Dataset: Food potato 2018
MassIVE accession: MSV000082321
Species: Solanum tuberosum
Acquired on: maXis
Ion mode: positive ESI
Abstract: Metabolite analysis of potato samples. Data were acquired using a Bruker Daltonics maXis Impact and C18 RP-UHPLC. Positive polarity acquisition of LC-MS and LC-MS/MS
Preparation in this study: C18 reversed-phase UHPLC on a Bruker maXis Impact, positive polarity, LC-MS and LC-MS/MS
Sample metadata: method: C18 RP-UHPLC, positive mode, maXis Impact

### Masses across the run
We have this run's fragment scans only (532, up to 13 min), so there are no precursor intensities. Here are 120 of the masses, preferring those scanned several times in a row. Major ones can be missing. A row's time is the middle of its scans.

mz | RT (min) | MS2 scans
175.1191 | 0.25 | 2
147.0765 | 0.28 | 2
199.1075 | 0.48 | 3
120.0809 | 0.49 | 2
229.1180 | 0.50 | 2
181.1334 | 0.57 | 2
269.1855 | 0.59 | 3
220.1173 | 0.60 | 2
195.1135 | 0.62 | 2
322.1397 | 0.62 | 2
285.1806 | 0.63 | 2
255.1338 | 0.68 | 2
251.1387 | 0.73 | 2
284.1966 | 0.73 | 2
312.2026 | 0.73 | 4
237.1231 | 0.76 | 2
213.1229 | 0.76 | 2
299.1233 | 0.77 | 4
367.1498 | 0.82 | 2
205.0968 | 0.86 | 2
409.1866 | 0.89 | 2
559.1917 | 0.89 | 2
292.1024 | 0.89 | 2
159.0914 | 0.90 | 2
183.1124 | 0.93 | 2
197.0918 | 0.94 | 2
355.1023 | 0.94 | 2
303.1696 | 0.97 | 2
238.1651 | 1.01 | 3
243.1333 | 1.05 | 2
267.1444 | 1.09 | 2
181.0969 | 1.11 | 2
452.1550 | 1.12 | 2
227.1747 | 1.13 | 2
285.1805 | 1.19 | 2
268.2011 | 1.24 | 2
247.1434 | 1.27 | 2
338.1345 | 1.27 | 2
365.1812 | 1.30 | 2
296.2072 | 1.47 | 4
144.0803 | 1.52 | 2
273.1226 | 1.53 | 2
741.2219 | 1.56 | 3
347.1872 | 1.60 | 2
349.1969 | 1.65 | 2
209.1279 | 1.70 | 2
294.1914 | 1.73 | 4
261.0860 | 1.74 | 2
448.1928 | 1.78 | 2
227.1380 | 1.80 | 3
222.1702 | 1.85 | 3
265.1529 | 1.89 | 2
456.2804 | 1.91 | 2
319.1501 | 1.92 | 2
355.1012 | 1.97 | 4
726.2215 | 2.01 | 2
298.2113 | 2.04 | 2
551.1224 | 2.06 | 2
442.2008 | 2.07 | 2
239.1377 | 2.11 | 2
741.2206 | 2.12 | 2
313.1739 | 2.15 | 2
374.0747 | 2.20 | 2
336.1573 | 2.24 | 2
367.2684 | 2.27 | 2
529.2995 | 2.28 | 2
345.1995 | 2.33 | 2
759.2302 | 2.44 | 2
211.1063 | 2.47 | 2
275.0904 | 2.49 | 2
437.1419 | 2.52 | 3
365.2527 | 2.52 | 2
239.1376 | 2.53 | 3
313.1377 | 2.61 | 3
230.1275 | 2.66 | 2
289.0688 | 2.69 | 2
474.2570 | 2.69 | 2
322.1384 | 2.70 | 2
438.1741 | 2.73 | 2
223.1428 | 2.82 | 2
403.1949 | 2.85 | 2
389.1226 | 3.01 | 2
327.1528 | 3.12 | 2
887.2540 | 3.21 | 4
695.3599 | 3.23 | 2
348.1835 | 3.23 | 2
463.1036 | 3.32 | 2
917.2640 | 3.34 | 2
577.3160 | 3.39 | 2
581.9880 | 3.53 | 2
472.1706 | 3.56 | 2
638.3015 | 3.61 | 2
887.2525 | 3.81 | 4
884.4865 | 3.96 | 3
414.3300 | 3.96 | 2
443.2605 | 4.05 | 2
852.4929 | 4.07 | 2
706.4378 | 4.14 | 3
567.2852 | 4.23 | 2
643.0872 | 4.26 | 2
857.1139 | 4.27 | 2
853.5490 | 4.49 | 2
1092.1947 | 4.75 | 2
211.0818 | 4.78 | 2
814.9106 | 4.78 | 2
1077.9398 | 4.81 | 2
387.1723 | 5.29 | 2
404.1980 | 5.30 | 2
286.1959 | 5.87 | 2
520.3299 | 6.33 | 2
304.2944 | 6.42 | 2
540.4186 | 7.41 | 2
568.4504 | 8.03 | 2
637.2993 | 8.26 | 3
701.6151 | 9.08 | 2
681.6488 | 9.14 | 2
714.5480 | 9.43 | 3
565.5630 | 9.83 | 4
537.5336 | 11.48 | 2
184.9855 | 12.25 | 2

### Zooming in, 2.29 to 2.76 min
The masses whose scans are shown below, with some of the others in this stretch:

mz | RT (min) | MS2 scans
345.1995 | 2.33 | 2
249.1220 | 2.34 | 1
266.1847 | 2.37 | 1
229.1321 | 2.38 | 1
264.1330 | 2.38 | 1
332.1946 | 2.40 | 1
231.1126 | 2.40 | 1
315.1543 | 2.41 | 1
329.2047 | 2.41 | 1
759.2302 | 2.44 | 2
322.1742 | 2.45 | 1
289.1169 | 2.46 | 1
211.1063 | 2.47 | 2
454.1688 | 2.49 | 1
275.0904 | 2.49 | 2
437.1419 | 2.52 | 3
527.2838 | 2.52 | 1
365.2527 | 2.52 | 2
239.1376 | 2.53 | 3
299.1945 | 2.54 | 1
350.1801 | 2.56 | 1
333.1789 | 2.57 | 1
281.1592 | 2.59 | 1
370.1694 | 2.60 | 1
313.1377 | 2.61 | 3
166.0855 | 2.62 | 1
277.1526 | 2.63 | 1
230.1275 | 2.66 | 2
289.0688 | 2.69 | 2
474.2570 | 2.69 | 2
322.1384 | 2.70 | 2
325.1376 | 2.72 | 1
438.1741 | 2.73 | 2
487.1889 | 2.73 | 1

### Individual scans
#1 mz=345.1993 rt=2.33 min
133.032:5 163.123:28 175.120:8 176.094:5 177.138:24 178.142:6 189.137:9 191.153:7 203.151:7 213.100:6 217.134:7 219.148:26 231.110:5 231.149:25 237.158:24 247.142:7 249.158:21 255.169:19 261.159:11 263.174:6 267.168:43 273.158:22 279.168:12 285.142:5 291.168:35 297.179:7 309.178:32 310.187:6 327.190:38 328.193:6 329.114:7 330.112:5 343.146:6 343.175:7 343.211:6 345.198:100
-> Precursor loses H2O to 327.190, 2 H2O to 309.178, 3 H2O to 291.168. Ranked ion formulas (unconfirmed): C16H29N2O6+ 0.39. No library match.

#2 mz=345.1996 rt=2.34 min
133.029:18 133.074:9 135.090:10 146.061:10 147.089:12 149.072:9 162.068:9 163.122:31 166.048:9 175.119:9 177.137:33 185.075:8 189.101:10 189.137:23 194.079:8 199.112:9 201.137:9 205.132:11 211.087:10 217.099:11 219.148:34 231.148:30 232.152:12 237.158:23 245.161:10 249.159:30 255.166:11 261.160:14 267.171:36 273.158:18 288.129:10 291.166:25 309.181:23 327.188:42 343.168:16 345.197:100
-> Precursor loses H2O to 327.188, 3 H2O to 291.166. No formula scored well. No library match.

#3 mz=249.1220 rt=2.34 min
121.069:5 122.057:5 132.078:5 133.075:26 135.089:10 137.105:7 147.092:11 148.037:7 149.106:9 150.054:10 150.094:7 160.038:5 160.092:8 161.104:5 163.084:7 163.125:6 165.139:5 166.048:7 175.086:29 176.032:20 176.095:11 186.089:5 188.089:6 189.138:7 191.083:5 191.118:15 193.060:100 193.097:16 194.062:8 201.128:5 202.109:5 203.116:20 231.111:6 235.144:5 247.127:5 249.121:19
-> Ion formula probably C13H17N2O3+. Estimated probability 0.60.
Annotated peaks:
249.121 precursor
231.111 C13H15N2O2+ (H2O lost)
193.097 C10H13N2O2+ (C3H4O lost)
193.060 C9H9N2O3+ (C4H8 lost)
191.118 C11H15N2O+ (C2H2O2 lost)
175.086 C10H11N2O+ (C3H6O2 lost)
166.048 C8H8NO3+ (C5H9N lost)
165.139 C10H17N2+ (C3O3 lost)
160.038 C9H6NO2+ (C4H11NO lost)
150.054 C8H8NO2+ (C5H9NO lost)
149.106 C9H13N2+
147.092 C9H11N2+
133.075 C8H9N2+

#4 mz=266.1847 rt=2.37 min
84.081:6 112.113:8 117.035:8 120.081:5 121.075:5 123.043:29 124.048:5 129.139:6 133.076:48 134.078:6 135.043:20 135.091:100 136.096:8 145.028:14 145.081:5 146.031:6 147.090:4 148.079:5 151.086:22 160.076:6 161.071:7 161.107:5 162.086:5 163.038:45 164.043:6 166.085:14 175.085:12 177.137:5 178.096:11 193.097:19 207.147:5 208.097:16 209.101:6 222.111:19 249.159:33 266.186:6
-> Ion formula probably C14H24N3O2+. Estimated probability 0.78.
Annotated peaks:
266.186 precursor
249.159 C14H21N2O2+ (NH3 lost)
193.097 C10H13N2O2+ (C4H11N lost)
178.096 C9H12N3O+ (C5H12O lost)
166.085 C9H12NO2+
161.107 C10H13N2+
151.086 C8H11N2O+
145.028 C9H5O2+
135.091 C8H11N2+
135.043 C8H7O2+
133.076 C8H9N2+
129.139 C7H17N2+
123.043 C7H7O2+
121.075 C7H9N2+
120.081 C8H10N+
117.035 C8H5O+
112.113 C7H14N+
84.081 C5H10N+

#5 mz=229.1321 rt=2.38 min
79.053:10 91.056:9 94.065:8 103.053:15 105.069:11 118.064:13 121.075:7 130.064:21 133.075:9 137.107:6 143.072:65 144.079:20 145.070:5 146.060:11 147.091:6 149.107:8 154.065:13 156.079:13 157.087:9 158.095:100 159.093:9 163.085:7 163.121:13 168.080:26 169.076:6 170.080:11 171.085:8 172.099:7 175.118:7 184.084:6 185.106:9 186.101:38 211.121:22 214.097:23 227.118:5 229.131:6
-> Ion formula probably C14H17N2O+. Estimated probability 0.68.
Annotated peaks:
229.131 precursor
185.106 C12H13N2+ (C2H4O lost)
169.076 C11H9N2+ (C3H8O lost)
168.080 C12H10N+ (C2H7NO lost)
163.085 C9H11N2O+ (C5H6 lost)
158.095 C11H12N+ (C3H5NO lost)
154.065 C11H8N+ (C3H9NO lost)
149.107 C9H13N2+ (C5H4O lost)
147.091 C9H11N2+ (C5H6O lost)
146.060 C9H8NO+ (C5H9N lost)
137.107 C8H13N2+ (C6H4O lost)
133.075 C8H9N2+ (C6H8O lost)
130.064 C9H8N+ (C5H9NO lost)
121.075 C7H9N2+
118.064 C8H8N+
105.069 C8H9+
103.053 C8H7+
94.065 C6H8N+
79.053 C6H7+

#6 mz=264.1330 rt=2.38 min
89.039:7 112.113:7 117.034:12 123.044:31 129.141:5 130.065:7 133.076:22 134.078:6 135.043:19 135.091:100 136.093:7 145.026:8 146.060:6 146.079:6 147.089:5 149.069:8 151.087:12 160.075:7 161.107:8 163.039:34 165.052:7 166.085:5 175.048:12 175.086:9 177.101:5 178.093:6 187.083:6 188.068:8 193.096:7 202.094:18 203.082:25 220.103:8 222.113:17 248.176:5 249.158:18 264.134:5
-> Precursor loses C5H7NO3 to 135.091. Low-mass fragments fit 161.107 C10H13N2+, 135.091 C8H11N2+, 130.065 C9H8N+, 112.113 C7H14N+, 89.039 C7H5+. Ranked ion formulas (unconfirmed): C13H18N3O3+ 0.43. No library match.

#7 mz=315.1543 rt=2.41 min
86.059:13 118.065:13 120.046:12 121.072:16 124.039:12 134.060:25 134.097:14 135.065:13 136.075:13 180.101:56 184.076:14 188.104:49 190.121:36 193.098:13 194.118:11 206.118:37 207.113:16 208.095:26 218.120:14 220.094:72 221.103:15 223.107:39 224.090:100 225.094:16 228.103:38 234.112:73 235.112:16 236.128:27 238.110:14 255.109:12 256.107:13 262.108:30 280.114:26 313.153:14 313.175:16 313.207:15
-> Precursor loses C3H9NO2 to 224.090. Low-mass fragments fit 134.097 C9H12N+, 118.065 C8H8N+, 86.059 C4H8NO+. Ranked ion formulas (unconfirmed): C14H23N2O6+ 0.35. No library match.

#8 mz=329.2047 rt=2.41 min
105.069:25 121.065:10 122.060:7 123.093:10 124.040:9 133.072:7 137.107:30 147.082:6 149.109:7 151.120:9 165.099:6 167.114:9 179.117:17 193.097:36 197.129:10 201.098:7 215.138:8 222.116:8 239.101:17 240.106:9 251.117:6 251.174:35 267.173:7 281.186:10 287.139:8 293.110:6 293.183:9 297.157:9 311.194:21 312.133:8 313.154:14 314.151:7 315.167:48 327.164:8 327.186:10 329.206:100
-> Ion formula probably C16H29N2O5+. A better scan would help confirm this.

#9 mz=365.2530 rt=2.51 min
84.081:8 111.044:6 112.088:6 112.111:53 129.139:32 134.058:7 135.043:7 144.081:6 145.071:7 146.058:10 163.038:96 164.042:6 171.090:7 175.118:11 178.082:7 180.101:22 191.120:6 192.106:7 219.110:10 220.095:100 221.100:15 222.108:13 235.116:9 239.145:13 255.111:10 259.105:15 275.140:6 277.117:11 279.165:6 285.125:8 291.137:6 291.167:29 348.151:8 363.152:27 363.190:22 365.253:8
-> [M+H]+ of C19H32N4O3, probably COC(=O)c1ccc(C(=O)NCCCNCCCCNCCCN)cc1. Estimated probability 0.71.
Annotated peaks:
365.253 precursor
180.101 C10H14NO2+
175.118 C6H15N4O2+
171.090 C11H11N2+
163.038 C9H7O3+
145.071 C4H9N4O2+
144.081 C10H10N+
135.043 C8H7O2+
129.139 C7H17N2+
112.111 C7H14N+
112.088 C5H10N3+
111.044 C6H7O2+
84.081 C5H10N+
Candidates for C19H32N4O3 [M+H]+, with the chance of each:
COC(=O)c1ccc(C(=O)NCCCNCCCCNCCCN)cc1, p=71%
not listed, p=29%

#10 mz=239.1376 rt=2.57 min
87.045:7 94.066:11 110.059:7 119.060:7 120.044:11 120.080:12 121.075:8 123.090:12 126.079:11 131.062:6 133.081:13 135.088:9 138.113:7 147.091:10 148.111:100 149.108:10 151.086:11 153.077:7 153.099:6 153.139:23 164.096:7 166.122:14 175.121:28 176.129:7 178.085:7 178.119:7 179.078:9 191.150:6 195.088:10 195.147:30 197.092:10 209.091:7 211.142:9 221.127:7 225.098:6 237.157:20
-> C12H19N2O3+; most likely C12H18N2O3 as [M+H]+. No structure assigned. A better scan would help confirm this. Estimated probability 0.75.
Annotated peaks:
221.127 C12H17N2O2+ (H2O lost)
211.142 C11H19N2O2+ (CO lost)
209.091 C10H13N2O3+ (C2H6 lost)
197.092 C9H13N2O3+ (C3H6 lost)
178.085 C10H12NO2+ (C2H7NO lost)
175.121 C11H15N2+ (CH2O2 + H2O lost)
166.122 C10H16NO+ (C2H3NO2 lost)
153.139 C9H17N2+ (C3H2O3 lost)
151.086 C8H11N2O+ (C4H8O2 lost)
149.108 C9H13N2+ (C3H6O3 lost)
148.111 C10H14N+ (C2H5NO3 lost)
147.091 C9H11N2+ (C3H8O3 lost)
121.075 C7H9N2+
120.080 C8H10N+
120.044 C7H6NO+
119.060 C7H7N2+
94.066 C6H8N+
87.045 C4H7O2+

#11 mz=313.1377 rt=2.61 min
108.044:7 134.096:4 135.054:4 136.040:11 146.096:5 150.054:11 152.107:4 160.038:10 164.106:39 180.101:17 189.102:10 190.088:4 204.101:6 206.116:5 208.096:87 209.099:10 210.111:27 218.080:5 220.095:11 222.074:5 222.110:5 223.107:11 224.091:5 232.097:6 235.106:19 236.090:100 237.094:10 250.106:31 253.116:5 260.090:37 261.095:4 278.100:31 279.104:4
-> C14H21N2O6+; most likely C14H20N2O6 as [M+H]+. No structure assigned. Estimated probability 0.75.
Annotated peaks:
278.100 C14H16NO5+ (H2O + NH3 lost)
260.090 C14H14NO4+ (2 H2O + NH3 lost)
250.106 C13H16NO4+ (CH5NO2 lost)
236.090 C12H14NO4+ (C2H7NO2 lost)
232.097 C13H14NO3+
224.091 C11H14NO4+ (C3H7NO2 lost)
223.107 C11H15N2O3+ (C3H6O3 lost)
220.095 C12H14NO3+ (C2H7NO3 lost)
218.080 C12H12NO3+
210.111 C11H16NO3+
208.096 C11H14NO3+
206.116 C12H16NO2+
204.101 C12H14NO2+
190.088 C11H12NO2+
189.102 C11H13N2O+
180.101 C10H14NO2+
164.106 C10H14NO+
160.038 C9H6NO2+
152.107 C9H14NO+
150.054 C8H8NO2+
146.096 C10H12N+
136.040 C7H6NO2+
135.054 C7H7N2O+
134.096 C9H12N+
108.044 C6H6NO+

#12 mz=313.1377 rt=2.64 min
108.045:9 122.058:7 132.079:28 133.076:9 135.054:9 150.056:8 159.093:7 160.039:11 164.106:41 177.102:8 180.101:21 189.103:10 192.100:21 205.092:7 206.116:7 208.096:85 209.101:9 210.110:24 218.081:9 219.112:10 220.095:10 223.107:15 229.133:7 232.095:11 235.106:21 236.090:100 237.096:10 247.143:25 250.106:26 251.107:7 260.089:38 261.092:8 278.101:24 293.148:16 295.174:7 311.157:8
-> C14H21N2O6+; most likely C14H20N2O6 as [M+H]+. No structure assigned. Estimated probability 0.73.
Annotated peaks:
278.101 C14H16NO5+ (H2O + NH3 lost)
250.106 C13H16NO4+ (CH5NO2 lost)
236.090 C12H14NO4+ (C2H7NO2 lost)
235.106 C12H15N2O3+ (C2H6O3 lost)
232.095 C13H14NO3+
223.107 C11H15N2O3+ (C3H6O3 lost)
220.095 C12H14NO3+ (C2H7NO3 lost)
219.112 C12H15N2O2+ (C2H6O4 lost)
218.081 C12H12NO3+
208.096 C11H14NO3+
206.116 C12H16NO2+
192.100 C11H14NO2+
189.103 C11H13N2O+
180.101 C10H14NO2+
177.102 C10H13N2O+
164.106 C10H14NO+
160.039 C9H6NO2+
159.093 C10H11N2+
150.056 C8H8NO2+
133.076 C8H9N2+
108.045 C6H6NO+

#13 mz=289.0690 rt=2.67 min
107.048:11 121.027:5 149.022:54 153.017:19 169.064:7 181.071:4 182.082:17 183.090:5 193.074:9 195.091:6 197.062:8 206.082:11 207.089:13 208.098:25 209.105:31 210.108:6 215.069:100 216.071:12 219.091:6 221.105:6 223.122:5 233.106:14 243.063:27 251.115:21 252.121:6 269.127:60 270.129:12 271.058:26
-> Tentatively Dihydrokaempferol, O=C1c2c(O)cc(O)cc2OC(c2ccc(O)cc2)C1O or a related isomer (C15H12O6, [M+H]+).

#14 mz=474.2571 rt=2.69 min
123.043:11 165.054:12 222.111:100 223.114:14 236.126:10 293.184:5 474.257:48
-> [M+H]+ of C25H35N3O6, probably Di-dihydrocaffeoyl spermidine, O=C(CCc1ccc(O)c(O)c1)NCCCCNCCCNC(=O)CCc1ccc(O)c(O)c1. Estimated probability 0.81.
Annotated peaks:
474.257 precursor
293.184 C16H25N2O3+
236.126 C13H18NO3+
222.111 C12H16NO3+
165.054 C9H9O3+
123.043 C7H7O2+
Candidates for C25H35N3O6 [M+H]+, with the chance of each:
Di-dihydrocaffeoyl spermidine, O=C(CCc1ccc(O)c(O)c1)NCCCCNCCCNC(=O)CCc1ccc(O)c(O)c1, p=81%
NCCCCN(CCCNC(=O)CCc1ccc(O)c(O)c1)C(=O)CCc1ccc(O)c(O)c1, p=6%
NCCCNCCCCN(C(=O)CCc1ccc(O)c(O)c1)C(=O)CCc1ccc(O)c(O)c1, p=3%
NCCCN(CCCCNC(=O)CCc1ccc(O)c(O)c1)C(=O)CCc1ccc(O)c(O)c1, p=3%
not listed, p=7%

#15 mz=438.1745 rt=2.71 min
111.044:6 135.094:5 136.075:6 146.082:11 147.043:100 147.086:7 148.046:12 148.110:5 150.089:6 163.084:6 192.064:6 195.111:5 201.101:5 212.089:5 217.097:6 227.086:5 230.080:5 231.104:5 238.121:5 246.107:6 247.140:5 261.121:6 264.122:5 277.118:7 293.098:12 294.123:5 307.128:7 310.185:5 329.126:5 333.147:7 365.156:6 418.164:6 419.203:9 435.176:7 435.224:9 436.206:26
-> C21H28NO9+; most likely C21H24O9 as [M+NH4]+. No structure assigned. A better scan would help confirm this. Estimated probability 0.72.
Annotated peaks:
264.122 C14H18NO4+
238.121 C16H16NO+
230.080 C13H12NO3+
227.086 C18H11+
147.043 C9H7O2+
111.044 C6H7O2+

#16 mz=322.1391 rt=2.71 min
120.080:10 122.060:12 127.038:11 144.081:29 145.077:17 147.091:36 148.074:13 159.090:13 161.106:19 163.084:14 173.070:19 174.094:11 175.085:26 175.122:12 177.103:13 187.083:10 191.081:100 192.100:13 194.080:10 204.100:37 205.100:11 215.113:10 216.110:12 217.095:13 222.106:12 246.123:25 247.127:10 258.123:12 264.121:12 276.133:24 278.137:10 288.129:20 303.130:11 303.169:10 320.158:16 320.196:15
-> C15H20N3O5+; most likely C15H19N3O5 as [M+H]+. No structure assigned. Estimated probability 0.86.
Annotated peaks:
276.133 C14H18N3O3+ (CH2O2 lost)
264.121 C14H18NO4+ (CH2N2O lost)
258.123 C14H16N3O2+ (CH2O2 + H2O lost)
246.123 C13H16N3O2+ (C2H4O3 lost)
194.080 C10H12NO3+
192.100 C11H14NO2+
191.081 C10H11N2O2+
177.103 C10H13N2O+
175.122 C11H15N2+
173.070 C10H9N2O+
147.091 C9H11N2+
144.081 C10H10N+
127.038 C6H7O3+
122.060 C7H8NO+
120.080 C8H10N+
Candidates for C15H19N3O5 [M+H]+, with the chance of each:
Carboquone, COC(COC(N)=O)C1=C(N2CC2)C(=O)C(C)=C(N2CC2)C1=O, p=33%
not listed, p=67%

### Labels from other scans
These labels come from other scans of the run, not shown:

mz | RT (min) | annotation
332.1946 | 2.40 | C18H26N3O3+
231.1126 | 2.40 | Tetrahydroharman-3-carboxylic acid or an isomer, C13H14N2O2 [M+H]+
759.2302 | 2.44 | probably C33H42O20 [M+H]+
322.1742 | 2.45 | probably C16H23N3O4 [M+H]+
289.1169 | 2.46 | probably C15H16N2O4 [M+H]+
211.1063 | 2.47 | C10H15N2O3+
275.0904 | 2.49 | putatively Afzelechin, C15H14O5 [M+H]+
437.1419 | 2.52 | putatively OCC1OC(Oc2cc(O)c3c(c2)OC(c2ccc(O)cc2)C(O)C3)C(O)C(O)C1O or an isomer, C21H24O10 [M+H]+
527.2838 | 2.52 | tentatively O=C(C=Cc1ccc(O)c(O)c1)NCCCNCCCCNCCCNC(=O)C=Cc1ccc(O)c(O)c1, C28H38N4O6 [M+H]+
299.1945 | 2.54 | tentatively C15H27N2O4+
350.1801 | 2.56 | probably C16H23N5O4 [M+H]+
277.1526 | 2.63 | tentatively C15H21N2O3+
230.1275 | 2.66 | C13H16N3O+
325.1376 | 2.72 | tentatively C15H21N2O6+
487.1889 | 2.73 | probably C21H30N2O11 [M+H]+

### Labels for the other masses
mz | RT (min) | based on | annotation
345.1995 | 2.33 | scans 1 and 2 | not assigned
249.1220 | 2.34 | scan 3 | tentatively C13H17N2O3+
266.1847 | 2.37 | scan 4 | tentatively C14H24N3O2+
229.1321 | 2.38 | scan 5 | tentatively C14H17N2O+
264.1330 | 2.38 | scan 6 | not assigned
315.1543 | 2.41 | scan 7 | not assigned
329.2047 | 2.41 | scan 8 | tentatively C16H29N2O5+
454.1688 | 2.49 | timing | probably [M+NH4]+ of the molecule that gives 437.1419 (C21H24O10)
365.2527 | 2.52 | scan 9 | likely COC(=O)c1ccc(C(=O)NCCCNCCCCNCCCN)cc1, C19H32N4O3 [M+H]+
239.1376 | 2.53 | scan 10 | probably C12H18N2O3 [M+H]+
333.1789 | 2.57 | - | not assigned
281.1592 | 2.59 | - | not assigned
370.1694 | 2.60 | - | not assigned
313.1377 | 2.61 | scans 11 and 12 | probably C14H20N2O6 [M+H]+
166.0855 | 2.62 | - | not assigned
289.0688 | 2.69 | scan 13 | tentatively Dihydrokaempferol or an isomer, C15H12O6 [M+H]+
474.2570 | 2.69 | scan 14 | likely Di-dihydrocaffeoyl spermidine, C25H35N3O6 [M+H]+
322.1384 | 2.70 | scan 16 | probably C15H19N3O5 [M+H]+
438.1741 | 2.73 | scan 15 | probably C21H24O9 [M+NH4]+

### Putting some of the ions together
- At 2.52 min, 2 masses probably come from one molecule, putatively OCC1OC(Oc2cc(O)c3c(c2)OC(c2ccc(O)cc2)C(O)C3)C(O)C(O)C1O or an isomer (C21H24O10): 437.1419 [M+H]+ and 454.1688 [M+NH4]+.